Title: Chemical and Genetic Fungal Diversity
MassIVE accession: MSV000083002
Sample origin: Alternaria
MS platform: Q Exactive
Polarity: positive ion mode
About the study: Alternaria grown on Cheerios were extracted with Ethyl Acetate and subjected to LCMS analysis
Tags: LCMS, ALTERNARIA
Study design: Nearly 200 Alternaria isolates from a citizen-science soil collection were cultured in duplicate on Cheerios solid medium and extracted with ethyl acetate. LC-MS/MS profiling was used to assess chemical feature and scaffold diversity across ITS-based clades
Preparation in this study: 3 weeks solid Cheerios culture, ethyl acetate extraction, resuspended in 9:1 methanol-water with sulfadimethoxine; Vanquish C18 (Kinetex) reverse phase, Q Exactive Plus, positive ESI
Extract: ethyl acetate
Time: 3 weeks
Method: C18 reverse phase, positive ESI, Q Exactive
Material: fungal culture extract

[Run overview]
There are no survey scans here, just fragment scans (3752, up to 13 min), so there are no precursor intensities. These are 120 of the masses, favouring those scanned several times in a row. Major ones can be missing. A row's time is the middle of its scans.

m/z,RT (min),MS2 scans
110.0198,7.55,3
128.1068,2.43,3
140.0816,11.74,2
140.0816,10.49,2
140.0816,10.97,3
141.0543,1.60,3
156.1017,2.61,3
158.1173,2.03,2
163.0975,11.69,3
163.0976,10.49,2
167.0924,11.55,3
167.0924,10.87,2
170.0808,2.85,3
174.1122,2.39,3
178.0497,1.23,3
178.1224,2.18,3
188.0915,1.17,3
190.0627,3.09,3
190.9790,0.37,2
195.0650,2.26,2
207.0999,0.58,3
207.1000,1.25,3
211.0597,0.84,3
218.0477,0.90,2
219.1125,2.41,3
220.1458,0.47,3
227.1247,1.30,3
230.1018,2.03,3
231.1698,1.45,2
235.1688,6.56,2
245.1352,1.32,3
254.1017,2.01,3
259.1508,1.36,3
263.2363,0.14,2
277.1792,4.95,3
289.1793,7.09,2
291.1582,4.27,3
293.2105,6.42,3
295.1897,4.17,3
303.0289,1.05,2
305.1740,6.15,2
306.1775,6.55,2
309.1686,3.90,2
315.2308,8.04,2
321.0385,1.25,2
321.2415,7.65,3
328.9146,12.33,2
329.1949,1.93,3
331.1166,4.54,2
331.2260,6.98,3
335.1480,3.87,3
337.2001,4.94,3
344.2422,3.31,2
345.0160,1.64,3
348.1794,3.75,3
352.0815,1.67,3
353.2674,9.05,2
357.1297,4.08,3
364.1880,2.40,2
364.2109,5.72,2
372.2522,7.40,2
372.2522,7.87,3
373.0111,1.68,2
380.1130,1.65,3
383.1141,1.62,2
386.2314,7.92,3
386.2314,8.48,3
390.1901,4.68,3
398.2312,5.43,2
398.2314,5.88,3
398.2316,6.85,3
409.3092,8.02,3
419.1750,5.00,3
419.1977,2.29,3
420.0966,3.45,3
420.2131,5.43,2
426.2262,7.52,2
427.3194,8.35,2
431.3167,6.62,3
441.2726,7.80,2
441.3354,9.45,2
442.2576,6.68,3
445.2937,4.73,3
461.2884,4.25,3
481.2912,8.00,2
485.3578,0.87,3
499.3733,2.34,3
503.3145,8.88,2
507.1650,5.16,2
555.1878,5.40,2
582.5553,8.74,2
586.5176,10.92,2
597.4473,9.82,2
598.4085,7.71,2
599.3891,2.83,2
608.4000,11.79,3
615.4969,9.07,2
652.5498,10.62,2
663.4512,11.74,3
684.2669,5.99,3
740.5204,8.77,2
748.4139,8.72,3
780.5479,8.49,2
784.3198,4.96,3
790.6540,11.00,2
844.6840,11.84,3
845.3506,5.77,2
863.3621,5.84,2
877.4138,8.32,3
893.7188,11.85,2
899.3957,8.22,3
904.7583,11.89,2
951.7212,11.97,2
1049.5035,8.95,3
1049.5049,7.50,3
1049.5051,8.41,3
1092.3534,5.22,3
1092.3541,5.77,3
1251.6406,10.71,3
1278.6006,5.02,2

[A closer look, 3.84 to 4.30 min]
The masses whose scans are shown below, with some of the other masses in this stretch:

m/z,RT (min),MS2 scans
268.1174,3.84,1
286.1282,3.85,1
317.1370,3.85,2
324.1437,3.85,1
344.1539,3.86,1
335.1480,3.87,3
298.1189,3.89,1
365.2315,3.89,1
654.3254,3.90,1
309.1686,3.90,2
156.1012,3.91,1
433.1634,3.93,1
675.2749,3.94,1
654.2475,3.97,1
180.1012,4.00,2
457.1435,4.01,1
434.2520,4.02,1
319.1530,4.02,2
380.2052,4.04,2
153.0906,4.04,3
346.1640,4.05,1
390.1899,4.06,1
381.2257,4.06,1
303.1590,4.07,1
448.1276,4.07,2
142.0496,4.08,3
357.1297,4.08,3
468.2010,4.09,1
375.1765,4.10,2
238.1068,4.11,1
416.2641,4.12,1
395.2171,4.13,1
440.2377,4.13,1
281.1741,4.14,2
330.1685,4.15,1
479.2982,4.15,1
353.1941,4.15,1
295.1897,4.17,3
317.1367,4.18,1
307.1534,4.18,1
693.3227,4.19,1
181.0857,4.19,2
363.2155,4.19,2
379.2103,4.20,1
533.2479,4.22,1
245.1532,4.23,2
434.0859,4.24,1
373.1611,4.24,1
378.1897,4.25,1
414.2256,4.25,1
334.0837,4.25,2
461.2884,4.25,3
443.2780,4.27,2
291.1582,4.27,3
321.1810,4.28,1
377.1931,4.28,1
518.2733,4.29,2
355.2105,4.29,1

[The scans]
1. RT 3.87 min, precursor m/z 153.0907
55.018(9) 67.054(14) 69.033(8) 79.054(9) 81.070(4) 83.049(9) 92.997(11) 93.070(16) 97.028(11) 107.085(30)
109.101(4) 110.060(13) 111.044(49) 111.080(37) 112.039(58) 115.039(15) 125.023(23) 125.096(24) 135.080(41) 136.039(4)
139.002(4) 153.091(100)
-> Composition C9H13O2+; not identified further.
Peak assignments:
  55.018: C3H3O+ (loss of C6H10O)
  67.054: C5H7+ (loss of C4H6O2)
  69.033: C4H5O+ (loss of C5H8O)
  79.054: C6H7+ (loss of C3H6O2)
  81.070: C6H9+ (loss of C3H4O2)
  83.049: C5H7O+ (loss of C4H6O)
  93.070: C7H9+ (loss of C2H4O2)
  97.028: C5H5O2+ (loss of C4H8)
  107.085: C8H11+ (loss of CH2O2)
  109.101: C8H13+ (loss of CO2)
  111.044: C6H7O2+ (loss of C3H6)
  111.080: C7H11O+ (loss of C2H2O)
  125.096: C8H13O+ (loss of CO)
  135.080: C9H11O+ (loss of H2O)
  153.091: C9H13O2+ precursor

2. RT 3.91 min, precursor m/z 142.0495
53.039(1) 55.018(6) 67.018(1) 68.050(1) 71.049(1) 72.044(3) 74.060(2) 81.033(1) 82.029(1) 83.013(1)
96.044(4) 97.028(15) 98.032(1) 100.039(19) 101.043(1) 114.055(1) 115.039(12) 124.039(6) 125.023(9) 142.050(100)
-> C6H8NO3+; most likely C6H7NO3 as [M+H]+. No structure assigned.
Structure candidates for C6H7NO3 [M+H]+, most likely first:
  azepane-2,4,5-trione, O=C1CC(=O)C(=O)CCN1 (0.06)
  4-acetyl-3-hydroxy-1,2-dihydropyrrol-5-one, CC(=O)C1=C(O)CNC1=O (0.04)
  4-hydroxy-6-oxo-2,3-dihydro-1H-pyridine-5-carbaldehyde, O=CC1=C(O)CCNC1=O (0.03)
  3-acetyl-4-hydroxy-1,2-dihydropyrrol-5-one, CC(=O)C1=C(O)C(=O)NC1 (0.03)
  something else (0.84)
Peak assignments:
  53.039: C4H5+ (loss of C2H3NO3)
  55.018: C3H3O+ (loss of C3H5NO2)
  67.018: C4H3O+ (loss of C2H5NO2)
  72.044: C3H6NO+ (loss of C3H2O2)
  81.033: C5H5O+ (loss of CH3NO2)
  83.013: C4H3O2+ (loss of C2H5NO)
  96.044: C5H6NO+ (loss of CH2O2)
  97.028: C5H5O2+ (loss of CH3NO)
  100.039: C4H6NO2+ (loss of C2H2O)
  114.055: C5H8NO2+ (loss of CO)
  115.039: C5H7O3+ (loss of HCN)
  124.039: C6H6NO2+ (loss of H2O)
  125.023: C6H5O3+ (loss of NH3)
  142.050: C6H8NO3+ precursor

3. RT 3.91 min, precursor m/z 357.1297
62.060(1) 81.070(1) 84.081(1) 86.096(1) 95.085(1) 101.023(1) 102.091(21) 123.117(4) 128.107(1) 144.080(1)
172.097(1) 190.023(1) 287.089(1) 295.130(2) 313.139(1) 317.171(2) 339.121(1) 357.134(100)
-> Small ions: 123.117 C9H15+, 102.091 C5H12NO+, 81.070 C6H9+, 62.060 C2H8NO+. No formula scored well. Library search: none.

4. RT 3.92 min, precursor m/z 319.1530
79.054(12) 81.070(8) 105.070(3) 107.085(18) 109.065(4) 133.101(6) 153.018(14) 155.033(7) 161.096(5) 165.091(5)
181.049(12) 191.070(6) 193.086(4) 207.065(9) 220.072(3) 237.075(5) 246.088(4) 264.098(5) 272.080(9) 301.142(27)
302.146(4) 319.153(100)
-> Composition C18H23O5+; not identified further.
Peak assignments:
  79.054: C6H7+
  81.070: C6H9+
  105.070: C8H9+
  107.085: C8H11+
  109.065: C7H9O+
  133.101: C10H13+ (loss of C8H10O5)
  153.018: C7H5O4+ (loss of C11H18O)
  155.033: C7H7O4+ (loss of C11H16O)
  161.096: C11H13O+ (loss of C7H10O4)
  165.091: C10H13O2+ (loss of C8H10O3)
  181.049: C9H9O4+ (loss of C9H14O)
  191.070: C11H11O3+ (loss of C7H12O2)
  193.086: C11H13O3+ (loss of C7H10O2)
  207.065: C11H11O4+ (loss of C7H12O)
  220.072: C12H12O4+•
  237.075: C12H13O5+ (loss of C6H10)
  246.088: C14H14O4+•
  264.098: C14H16O5+•
  301.142: C18H21O4+ (loss of H2O)
  319.153: C18H23O5+ precursor

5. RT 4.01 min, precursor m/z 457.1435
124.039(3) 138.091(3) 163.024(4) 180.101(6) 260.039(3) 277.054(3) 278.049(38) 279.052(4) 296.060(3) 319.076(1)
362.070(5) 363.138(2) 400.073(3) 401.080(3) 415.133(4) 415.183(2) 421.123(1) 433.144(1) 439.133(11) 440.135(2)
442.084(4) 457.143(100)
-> Neutral losses: H2O to 439.133. Ranked ion formulas (unconfirmed): C19H25N2O11+ 0.87. The first would be C19H24N2O11 as [M+H]+. If C19H25N2O11+: peaks explained: 439.133 C19H23N2O10+, 415.133 C17H23N2O10+, 362.070 C13H16NO11+, 296.060 C9H14NO10+, 278.049 C9H12NO9+, 260.039 C9H10NO8+, 180.101 C10H14NO2+, 163.024 C5H7O6+, 138.091 C8H12NO+, 124.039 C6H6NO2+. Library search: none.

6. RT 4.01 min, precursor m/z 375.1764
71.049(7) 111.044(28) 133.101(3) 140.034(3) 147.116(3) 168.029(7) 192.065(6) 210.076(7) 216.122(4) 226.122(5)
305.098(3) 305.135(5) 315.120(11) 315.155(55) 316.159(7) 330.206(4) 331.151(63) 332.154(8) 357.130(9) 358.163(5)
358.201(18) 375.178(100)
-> C19H28NaO6+; most likely C19H28O6 as [M+Na]+. No structure assigned. A better scan would help confirm this.
Peak assignments:
  71.049: C4H7O+
  111.044: C6H7O2+
  133.101: C10H13+
  147.116: C11H15+
  305.098: C14H18NaO6+ (loss of C5H10)
  305.135: C15H22NaO5+ (loss of C4H6O)
  315.120: C16H20NaO5+ (loss of C3H8O)
  315.155: C17H24NaO4+ (loss of C2H4O2)
  331.151: C17H24NaO5+ (loss of C2H4O)
  375.178: C19H28NaO6+ precursor

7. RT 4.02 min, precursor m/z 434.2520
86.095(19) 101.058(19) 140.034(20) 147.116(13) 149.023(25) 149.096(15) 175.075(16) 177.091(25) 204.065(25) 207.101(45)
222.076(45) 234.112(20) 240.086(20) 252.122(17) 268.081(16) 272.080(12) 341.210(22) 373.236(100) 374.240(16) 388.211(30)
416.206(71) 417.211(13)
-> Ion formula probably C24H36NO6+.
Structure candidates for C24H32O6 [M+NH4]+, most likely first:
  Hellebrigenin, CC12CCC3C(CCC4(O)CC(O)CCC34C=O)C1(O)CCC2c1ccc(=O)oc1 (0.10)
  Desacetylcinobufotalin, CC12CCC(O)CC1(O)CCC1C2CCC2(C)C(c3ccc(=O)oc3)C(O)C3OC132 (0.03)
  something else (0.87)
Peak assignments:
  140.034: C6H6NO3+
  147.116: C11H15+
  149.023: C8H5O3+
  149.096: C10H13O+
  175.075: C11H11O2+
  177.091: C11H13O2+
  204.065: C11H10NO3+
  207.101: C12H15O3+
  222.076: C11H12NO4+
  234.112: C13H16NO3+
  240.086: C11H14NO5+ (loss of C13H22O)
  252.122: C13H18NO4+ (loss of C11H18O2)
  268.081: C12H14NO6+ (loss of C12H22)
  341.210: C22H29O3+ (loss of C2H7NO3)
  373.236: C23H33O4+ (loss of CH3NO2)
  388.211: C22H30NO5+ (loss of C2H6O)

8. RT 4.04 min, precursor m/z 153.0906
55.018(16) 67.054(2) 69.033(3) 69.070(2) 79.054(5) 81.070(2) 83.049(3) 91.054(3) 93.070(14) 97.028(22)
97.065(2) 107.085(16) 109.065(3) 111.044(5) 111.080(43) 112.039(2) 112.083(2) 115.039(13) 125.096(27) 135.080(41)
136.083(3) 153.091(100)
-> Composition C9H13O2+; not identified further.
Peak assignments:
  55.018: C3H3O+ (loss of C6H10O)
  67.054: C5H7+ (loss of C4H6O2)
  69.033: C4H5O+ (loss of C5H8O)
  69.070: C5H9+ (loss of C4H4O2)
  79.054: C6H7+ (loss of C3H6O2)
  81.070: C6H9+ (loss of C3H4O2)
  83.049: C5H7O+ (loss of C4H6O)
  91.054: C7H7+ (loss of C2H6O2)
  93.070: C7H9+ (loss of C2H4O2)
  97.028: C5H5O2+ (loss of C4H8)
  97.065: C6H9O+ (loss of C3H4O)
  107.085: C8H11+ (loss of CH2O2)
  109.065: C7H9O+ (loss of C2H4O)
  111.044: C6H7O2+ (loss of C3H6)
  111.080: C7H11O+ (loss of C2H2O)
  125.096: C8H13O+ (loss of CO)
  135.080: C9H11O+ (loss of H2O)
  153.091: C9H13O2+ precursor

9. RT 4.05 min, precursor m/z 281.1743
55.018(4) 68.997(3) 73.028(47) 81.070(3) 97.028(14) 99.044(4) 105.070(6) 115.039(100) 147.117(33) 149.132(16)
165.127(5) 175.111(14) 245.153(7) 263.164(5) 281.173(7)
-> Composition C16H25O4+; not identified further.
Peak assignments:
  73.028: C3H5O2+
  97.028: C5H5O2+ (loss of C11H20O2)
  105.070: C8H9+ (loss of C8H16O4)
  115.039: C5H7O3+ (loss of C11H18O)
  147.117: C11H15+ (loss of C5H10O4)
  149.132: C11H17+ (loss of C5H8O4)
  165.127: C11H17O+ (loss of C5H8O3)
  175.111: C12H15O+ (loss of C4H10O3)
  245.153: C16H21O2+ (loss of 2 H2O)
  263.164: C16H23O3+ (loss of H2O)
  281.173: C16H25O4+ precursor

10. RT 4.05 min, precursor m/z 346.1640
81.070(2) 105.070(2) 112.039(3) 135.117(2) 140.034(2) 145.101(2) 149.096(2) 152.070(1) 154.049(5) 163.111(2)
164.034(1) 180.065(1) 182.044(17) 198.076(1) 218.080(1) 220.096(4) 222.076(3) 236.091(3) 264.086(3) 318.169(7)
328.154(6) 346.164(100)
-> Composition C19H24NO5+; not identified further.
Peak assignments:
  81.070: C6H9+
  105.070: C8H9+
  112.039: C5H6NO2+
  135.117: C10H15+
  140.034: C6H6NO3+
  145.101: C11H13+
  149.096: C10H13O+ (loss of C9H11NO4)
  152.070: C8H10NO2+ (loss of C11H14O3)
  154.049: C7H8NO3+ (loss of C12H16O2)
  163.111: C11H15O+ (loss of C8H9NO4)
  164.034: C8H6NO3+ (loss of C11H18O2)
  180.065: C9H10NO3+ (loss of C10H14O2)
  182.044: C8H8NO4+ (loss of C11H16O)
  198.076: C9H12NO4+ (loss of C10H12O)
  218.080: C12H12NO3+ (loss of C7H12O2)
  220.096: C12H14NO3+ (loss of C7H10O2)
  222.076: C11H12NO4+ (loss of C8H12O)
  236.091: C12H14NO4+ (loss of C7H10O)
  264.086: C13H14NO5+ (loss of C6H10)
  318.169: C18H24NO4+ (loss of CO)
  328.154: C19H22NO4+ (loss of H2O)
  346.164: C19H24NO5+ precursor

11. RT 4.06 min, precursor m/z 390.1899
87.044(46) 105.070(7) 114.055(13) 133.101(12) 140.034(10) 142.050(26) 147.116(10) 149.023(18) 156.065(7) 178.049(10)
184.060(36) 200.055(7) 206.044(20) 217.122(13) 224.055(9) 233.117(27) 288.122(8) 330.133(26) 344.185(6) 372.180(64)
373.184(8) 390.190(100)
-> C21H28NO6+; most likely C21H27NO6 as [M+H]+. No structure assigned.
Peak assignments:
  87.044: C4H7O2+
  105.070: C8H9+
  114.055: C5H8NO2+
  133.101: C10H13+
  140.034: C6H6NO3+
  142.050: C6H8NO3+
  147.116: C11H15+
  149.023: C8H5O3+
  156.065: C7H10NO3+
  178.049: C9H8NO3+
  184.060: C8H10NO4+
  200.055: C8H10NO5+ (loss of C13H18O)
  206.044: C10H8NO4+ (loss of C11H20O2)
  217.122: C14H17O2+ (loss of C7H11NO4)
  224.055: C10H10NO5+ (loss of C11H18O)
  233.117: C14H17O3+ (loss of C7H11NO3)
  288.122: C16H18NO4+ (loss of C5H10O2)
  330.133: C18H20NO5+ (loss of C3H8O)
  344.185: C20H26NO4+ (loss of CH2O2)
  372.180: C21H26NO5+ (loss of H2O)
  390.190: C21H28NO6+ precursor

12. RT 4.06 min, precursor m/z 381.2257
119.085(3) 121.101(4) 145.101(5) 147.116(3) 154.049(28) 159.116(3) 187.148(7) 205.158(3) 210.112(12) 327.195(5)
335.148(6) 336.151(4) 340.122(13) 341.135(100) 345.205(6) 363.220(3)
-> C21H33O6+; most likely C21H32O6 as [M+H]+. No structure assigned. Some main peaks are unassigned, so the spectrum may be mixed.

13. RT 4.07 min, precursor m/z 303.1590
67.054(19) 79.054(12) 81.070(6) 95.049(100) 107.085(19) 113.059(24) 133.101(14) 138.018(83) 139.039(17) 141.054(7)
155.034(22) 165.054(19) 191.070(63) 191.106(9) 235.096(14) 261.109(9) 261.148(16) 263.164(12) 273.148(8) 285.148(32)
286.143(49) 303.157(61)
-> Composition C18H23O4+; not identified further.
Peak assignments:
  67.054: C5H7+
  79.054: C6H7+
  81.070: C6H9+
  95.049: C6H7O+
  107.085: C8H11+ (loss of C10H12O4)
  113.059: C6H9O2+ (loss of C12H14O2)
  133.101: C10H13+ (loss of C8H10O4)
  139.039: C7H7O3+ (loss of C11H16O)
  141.054: C7H9O3+ (loss of C11H14O)
  155.034: C7H7O4+ (loss of C11H16)
  165.054: C9H9O3+ (loss of C9H14O)
  191.070: C11H11O3+ (loss of C7H12O)
  191.106: C12H15O2+ (loss of C6H8O2)
  235.096: C13H15O4+ (loss of C5H8)
  261.148: C16H21O3+ (loss of C2H2O)
  273.148: C17H21O3+ (loss of CH2O)
  285.148: C18H21O3+ (loss of H2O)
  303.157: C18H23O4+ precursor

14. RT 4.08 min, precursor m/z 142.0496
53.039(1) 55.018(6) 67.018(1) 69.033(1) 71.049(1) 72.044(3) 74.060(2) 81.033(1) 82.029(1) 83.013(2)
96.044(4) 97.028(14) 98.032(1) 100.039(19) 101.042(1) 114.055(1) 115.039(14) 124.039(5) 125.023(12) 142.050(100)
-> Composition C6H8NO3+; not identified further.
Peak assignments:
  55.018: C3H3O+ (loss of C3H5NO2)
  71.049: C4H7O+ (loss of C2HNO2)
  72.044: C3H6NO+ (loss of C3H2O2)
  81.033: C5H5O+ (loss of CH3NO2)
  83.013: C4H3O2+ (loss of C2H5NO)
  96.044: C5H6NO+ (loss of CH2O2)
  97.028: C5H5O2+ (loss of CH3NO)
  100.039: C4H6NO2+ (loss of C2H2O)
  114.055: C5H8NO2+ (loss of CO)
  115.039: C5H7O3+ (loss of HCN)
  124.039: C6H6NO2+ (loss of H2O)
  125.023: C6H5O3+ (loss of NH3)
  142.050: C6H8NO3+ precursor

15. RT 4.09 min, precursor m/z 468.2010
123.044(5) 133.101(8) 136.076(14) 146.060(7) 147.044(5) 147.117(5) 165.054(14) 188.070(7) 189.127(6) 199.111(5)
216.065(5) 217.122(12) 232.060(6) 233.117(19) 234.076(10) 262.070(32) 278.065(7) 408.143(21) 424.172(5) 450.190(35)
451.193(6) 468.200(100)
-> Composition C26H30NO7+; not identified further.
Peak assignments:
  123.044: C7H7O2+
  133.101: C10H13+
  136.076: C8H10NO+
  146.060: C9H8NO+
  147.044: C9H7O2+
  147.117: C11H15+
  165.054: C9H9O3+
  188.070: C11H10NO2+
  189.127: C13H17O+
  199.111: C14H15O+
  216.065: C12H10NO3+
  217.122: C14H17O2+
  232.060: C12H10NO4+
  233.117: C14H17O3+
  234.076: C12H12NO4+
  262.070: C13H12NO5+
  278.065: C13H12NO6+ (loss of C13H18O)
  408.143: C23H22NO6+ (loss of C3H8O)
  450.190: C26H28NO6+ (loss of H2O)
  468.200: C26H30NO7+ precursor

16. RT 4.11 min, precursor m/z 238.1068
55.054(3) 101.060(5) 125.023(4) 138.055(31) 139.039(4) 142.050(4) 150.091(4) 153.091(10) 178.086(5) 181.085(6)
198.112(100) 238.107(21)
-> C12H16NO4+; most likely C12H16NO4 as [M]+. No structure assigned.
Structure candidates for C12H16NO4 [M]+, most likely first:
  COC(=O)c1ccc[n+](CCCCC(=O)O)c1 (in silico) (0.12)
  something else (0.88)
Peak assignments:
  101.060: C5H9O2+ (loss of C7H7NO2)
  125.023: C6H5O3+ (loss of C6H11NO)
  138.055: C7H8NO2+ (loss of C5H8O2)
  139.039: C7H7O3+ (loss of C5H9NO)
  142.050: C6H8NO3+ (loss of C6H8O)
  153.091: C9H13O2+ (loss of C3H3NO2)
  178.086: C10H12NO2+ (loss of C2H4O2)
  181.085: C10H13O3+ (loss of C2H3NO)
  238.107: C12H16NO4+ precursor

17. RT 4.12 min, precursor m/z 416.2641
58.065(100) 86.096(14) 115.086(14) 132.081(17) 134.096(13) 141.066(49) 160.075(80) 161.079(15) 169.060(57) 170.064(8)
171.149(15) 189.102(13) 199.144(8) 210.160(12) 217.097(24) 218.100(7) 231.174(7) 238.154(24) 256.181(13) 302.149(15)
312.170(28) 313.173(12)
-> Ion formula probably C21H38NO7+. A better scan would help confirm this.

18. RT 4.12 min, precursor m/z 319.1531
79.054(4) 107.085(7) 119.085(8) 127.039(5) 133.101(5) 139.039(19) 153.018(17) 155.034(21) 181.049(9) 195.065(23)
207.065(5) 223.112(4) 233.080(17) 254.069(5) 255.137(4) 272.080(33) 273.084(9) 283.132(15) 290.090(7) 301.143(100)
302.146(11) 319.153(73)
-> C18H23O5+; most likely C18H22O5 as [M+H]+. No structure assigned.
Structure candidates for C18H22O5 [M+H]+, most likely first:
  Nigrosporapyrone A, COc1cc(C2C(C)C=CC3C(O)CCCC32)oc(=O)c1C=O (0.13)
  COc1cc(C2(O)C(C)C=CC3CCCCC32)oc(=O)c1C=O (in silico) (0.03)
  something else (0.84)
Peak assignments:
  79.054: C6H7+
  107.085: C8H11+
  119.085: C9H11+
  127.039: C6H7O3+ (loss of C12H16O2)
  133.101: C10H13+ (loss of C8H10O5)
  139.039: C7H7O3+ (loss of C11H16O2)
  153.018: C7H5O4+ (loss of C11H18O)
  155.034: C7H7O4+ (loss of C11H16O)
  181.049: C9H9O4+ (loss of C9H14O)
  195.065: C10H11O4+ (loss of C8H12O)
  207.065: C11H11O4+ (loss of C7H12O)
  223.112: C16H15O+
  233.080: C13H13O4+ (loss of C5H10O)
  283.132: C18H19O3+ (loss of 2 H2O)
  301.143: C18H21O4+ (loss of H2O)
  319.153: C18H23O5+ precursor

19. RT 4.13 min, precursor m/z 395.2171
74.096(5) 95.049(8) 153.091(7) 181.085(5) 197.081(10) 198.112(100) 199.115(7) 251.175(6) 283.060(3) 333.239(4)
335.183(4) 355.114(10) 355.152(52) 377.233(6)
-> Ion formula probably C20H31N2O6+.
Peak assignments:
  74.096: C4H12N+
  95.049: C6H7O+
  153.091: C9H13O2+
  181.085: C10H13O3+
  197.081: C10H13O4+ (loss of C10H18N2O2)
  198.112: C10H16NO3+ (loss of C10H15NO3)
  251.175: C14H23N2O2+ (loss of C6H8O4)

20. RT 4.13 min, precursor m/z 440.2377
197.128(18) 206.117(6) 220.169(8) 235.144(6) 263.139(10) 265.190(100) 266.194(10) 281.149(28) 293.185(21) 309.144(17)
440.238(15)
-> Level 4: C21H33N3O7 | [M+H]+.
Peak assignments:
  197.128: C10H17N2O2+
  206.117: C12H16NO2+
  220.169: C14H22NO+
  235.144: C13H19N2O2+
  263.139: C14H19N2O3+ (loss of C7H15NO4)
  265.190: C15H25N2O2+ (loss of C6H9NO5)
  281.149: C14H21N2O4+ (loss of C7H13NO3)
  293.185: C16H25N2O3+ (loss of C5H9NO4)
  309.144: C15H21N2O5+ (loss of C6H13NO2)
  440.238: C21H34N3O7+ precursor

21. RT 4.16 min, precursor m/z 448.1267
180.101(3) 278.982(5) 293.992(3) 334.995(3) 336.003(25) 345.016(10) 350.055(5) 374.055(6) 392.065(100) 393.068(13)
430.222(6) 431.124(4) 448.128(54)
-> Reads as metal adduct ion.

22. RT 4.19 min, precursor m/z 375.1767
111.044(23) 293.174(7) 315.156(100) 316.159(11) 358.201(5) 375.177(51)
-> C19H28NaO6+; most likely C19H28O6 as [M+Na]+. No structure assigned.
Structure candidates for C19H28O6 [M+Na]+, most likely first:
  CC(=O)OCC12OC3C=C(C)C(O)CC3(C)C1(C)CCC2OC(C)=O (0.08)
  C=CC(C)C(=O)C=C(CCC(=C)COC(C)=O)C(C)(O)COC(C)=O (0.03)
  something else (0.89)
Peak assignments:
  111.044: C6H7O2+
  293.174: C17H25O4+ (loss of C2H3NaO2)
  315.156: C17H24NaO4+ (loss of C2H4O2)
  375.177: C19H28NaO6+ precursor

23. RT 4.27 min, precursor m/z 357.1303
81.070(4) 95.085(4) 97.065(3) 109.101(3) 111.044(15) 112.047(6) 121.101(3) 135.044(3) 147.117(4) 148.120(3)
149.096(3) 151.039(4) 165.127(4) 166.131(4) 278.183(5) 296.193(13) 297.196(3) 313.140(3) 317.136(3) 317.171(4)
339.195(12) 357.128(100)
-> Ion formula probably C18H22NaO6+. A better scan would help confirm this.
Peak assignments:
  81.070: C6H9+
  95.085: C7H11+
  97.065: C6H9O+
  109.101: C8H13+
  111.044: C6H7O2+
  121.101: C9H13+
  135.044: C8H7O2+
  147.117: C11H15+
  149.096: C10H13O+
  151.039: C8H7O3+
  165.127: C11H17O+ (loss of C7H5NaO5)
  313.140: C17H22NaO4+ (loss of CO2)
  357.128: C18H22NaO6+ precursor

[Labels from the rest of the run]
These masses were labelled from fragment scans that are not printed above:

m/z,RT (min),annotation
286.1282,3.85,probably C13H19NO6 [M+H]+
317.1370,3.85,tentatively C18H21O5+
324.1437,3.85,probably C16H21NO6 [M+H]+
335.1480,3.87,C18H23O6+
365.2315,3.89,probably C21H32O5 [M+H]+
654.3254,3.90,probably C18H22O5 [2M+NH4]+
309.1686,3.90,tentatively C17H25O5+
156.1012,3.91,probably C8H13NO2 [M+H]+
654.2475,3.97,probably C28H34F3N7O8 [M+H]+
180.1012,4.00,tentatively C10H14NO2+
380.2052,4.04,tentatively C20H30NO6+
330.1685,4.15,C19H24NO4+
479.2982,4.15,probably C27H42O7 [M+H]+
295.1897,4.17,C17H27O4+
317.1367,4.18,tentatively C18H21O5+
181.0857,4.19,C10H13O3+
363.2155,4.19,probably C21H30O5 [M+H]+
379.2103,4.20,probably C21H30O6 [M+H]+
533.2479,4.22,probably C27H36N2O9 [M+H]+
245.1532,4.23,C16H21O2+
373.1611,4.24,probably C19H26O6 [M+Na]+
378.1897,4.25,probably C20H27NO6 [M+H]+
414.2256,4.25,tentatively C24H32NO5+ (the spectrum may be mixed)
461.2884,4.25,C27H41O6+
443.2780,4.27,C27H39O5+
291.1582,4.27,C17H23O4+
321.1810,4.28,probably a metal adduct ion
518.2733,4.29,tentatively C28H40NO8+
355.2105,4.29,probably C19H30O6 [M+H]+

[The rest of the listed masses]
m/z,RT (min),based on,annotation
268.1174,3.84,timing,probably [M+H-H2O]+ of the molecule that gives 286.1282 (C13H19NO6)
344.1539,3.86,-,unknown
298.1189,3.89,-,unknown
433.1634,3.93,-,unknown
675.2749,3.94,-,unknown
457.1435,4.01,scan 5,unknown
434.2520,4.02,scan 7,tentatively C24H36NO6+
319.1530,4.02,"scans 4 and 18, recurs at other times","probably C18H22O5 [M+H]+ (perhaps background, or a peak's tail)"
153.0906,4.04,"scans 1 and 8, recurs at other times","C9H13O2+ (perhaps background, or a peak's tail)"
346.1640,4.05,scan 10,C19H24NO5+
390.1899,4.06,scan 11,probably C21H27NO6 [M+H]+
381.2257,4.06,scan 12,probably C21H32O6 [M+H]+ (the spectrum may be mixed)
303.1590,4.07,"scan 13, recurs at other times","C18H23O4+ (perhaps background, or a peak's tail)"
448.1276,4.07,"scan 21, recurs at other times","probably a metal adduct ion (perhaps background, or a peak's tail)"
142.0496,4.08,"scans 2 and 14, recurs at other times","probably C6H7NO3 [M+H]+ (perhaps background, or a peak's tail)"
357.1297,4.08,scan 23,tentatively C18H22NaO6+
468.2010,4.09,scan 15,C26H30NO7+
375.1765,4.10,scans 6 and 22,probably C19H28O6 [M+Na]+
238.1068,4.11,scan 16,probably C12H16NO4 [M]+
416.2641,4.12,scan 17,tentatively C21H38NO7+
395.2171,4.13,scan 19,tentatively C20H31N2O6+
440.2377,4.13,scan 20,probably C21H33N3O7 [M+H]+
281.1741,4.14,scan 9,C16H25O4+
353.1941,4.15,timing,probably [M+H]+ of the molecule that gives 375.1765 (C19H28O6)
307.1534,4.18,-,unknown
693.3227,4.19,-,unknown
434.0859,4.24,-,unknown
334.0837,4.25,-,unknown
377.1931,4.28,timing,probably [M+Na]+ of the molecule that gives 355.2105 (C19H30O6)

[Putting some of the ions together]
- At 3.85 min, 2 masses probably come from one molecule, C13H19NO6: 286.1282 [M+H]+ and 268.1174 [M+H-H2O]+.
- At 4.10 min, 2 masses probably come from one molecule, C19H28O6: 375.1765 [M+Na]+ and 353.1941 [M+H]+.
- At 4.29 min, 2 masses probably come from one molecule, C19H30O6: 355.2105 [M+H]+ and 377.1931 [M+Na]+.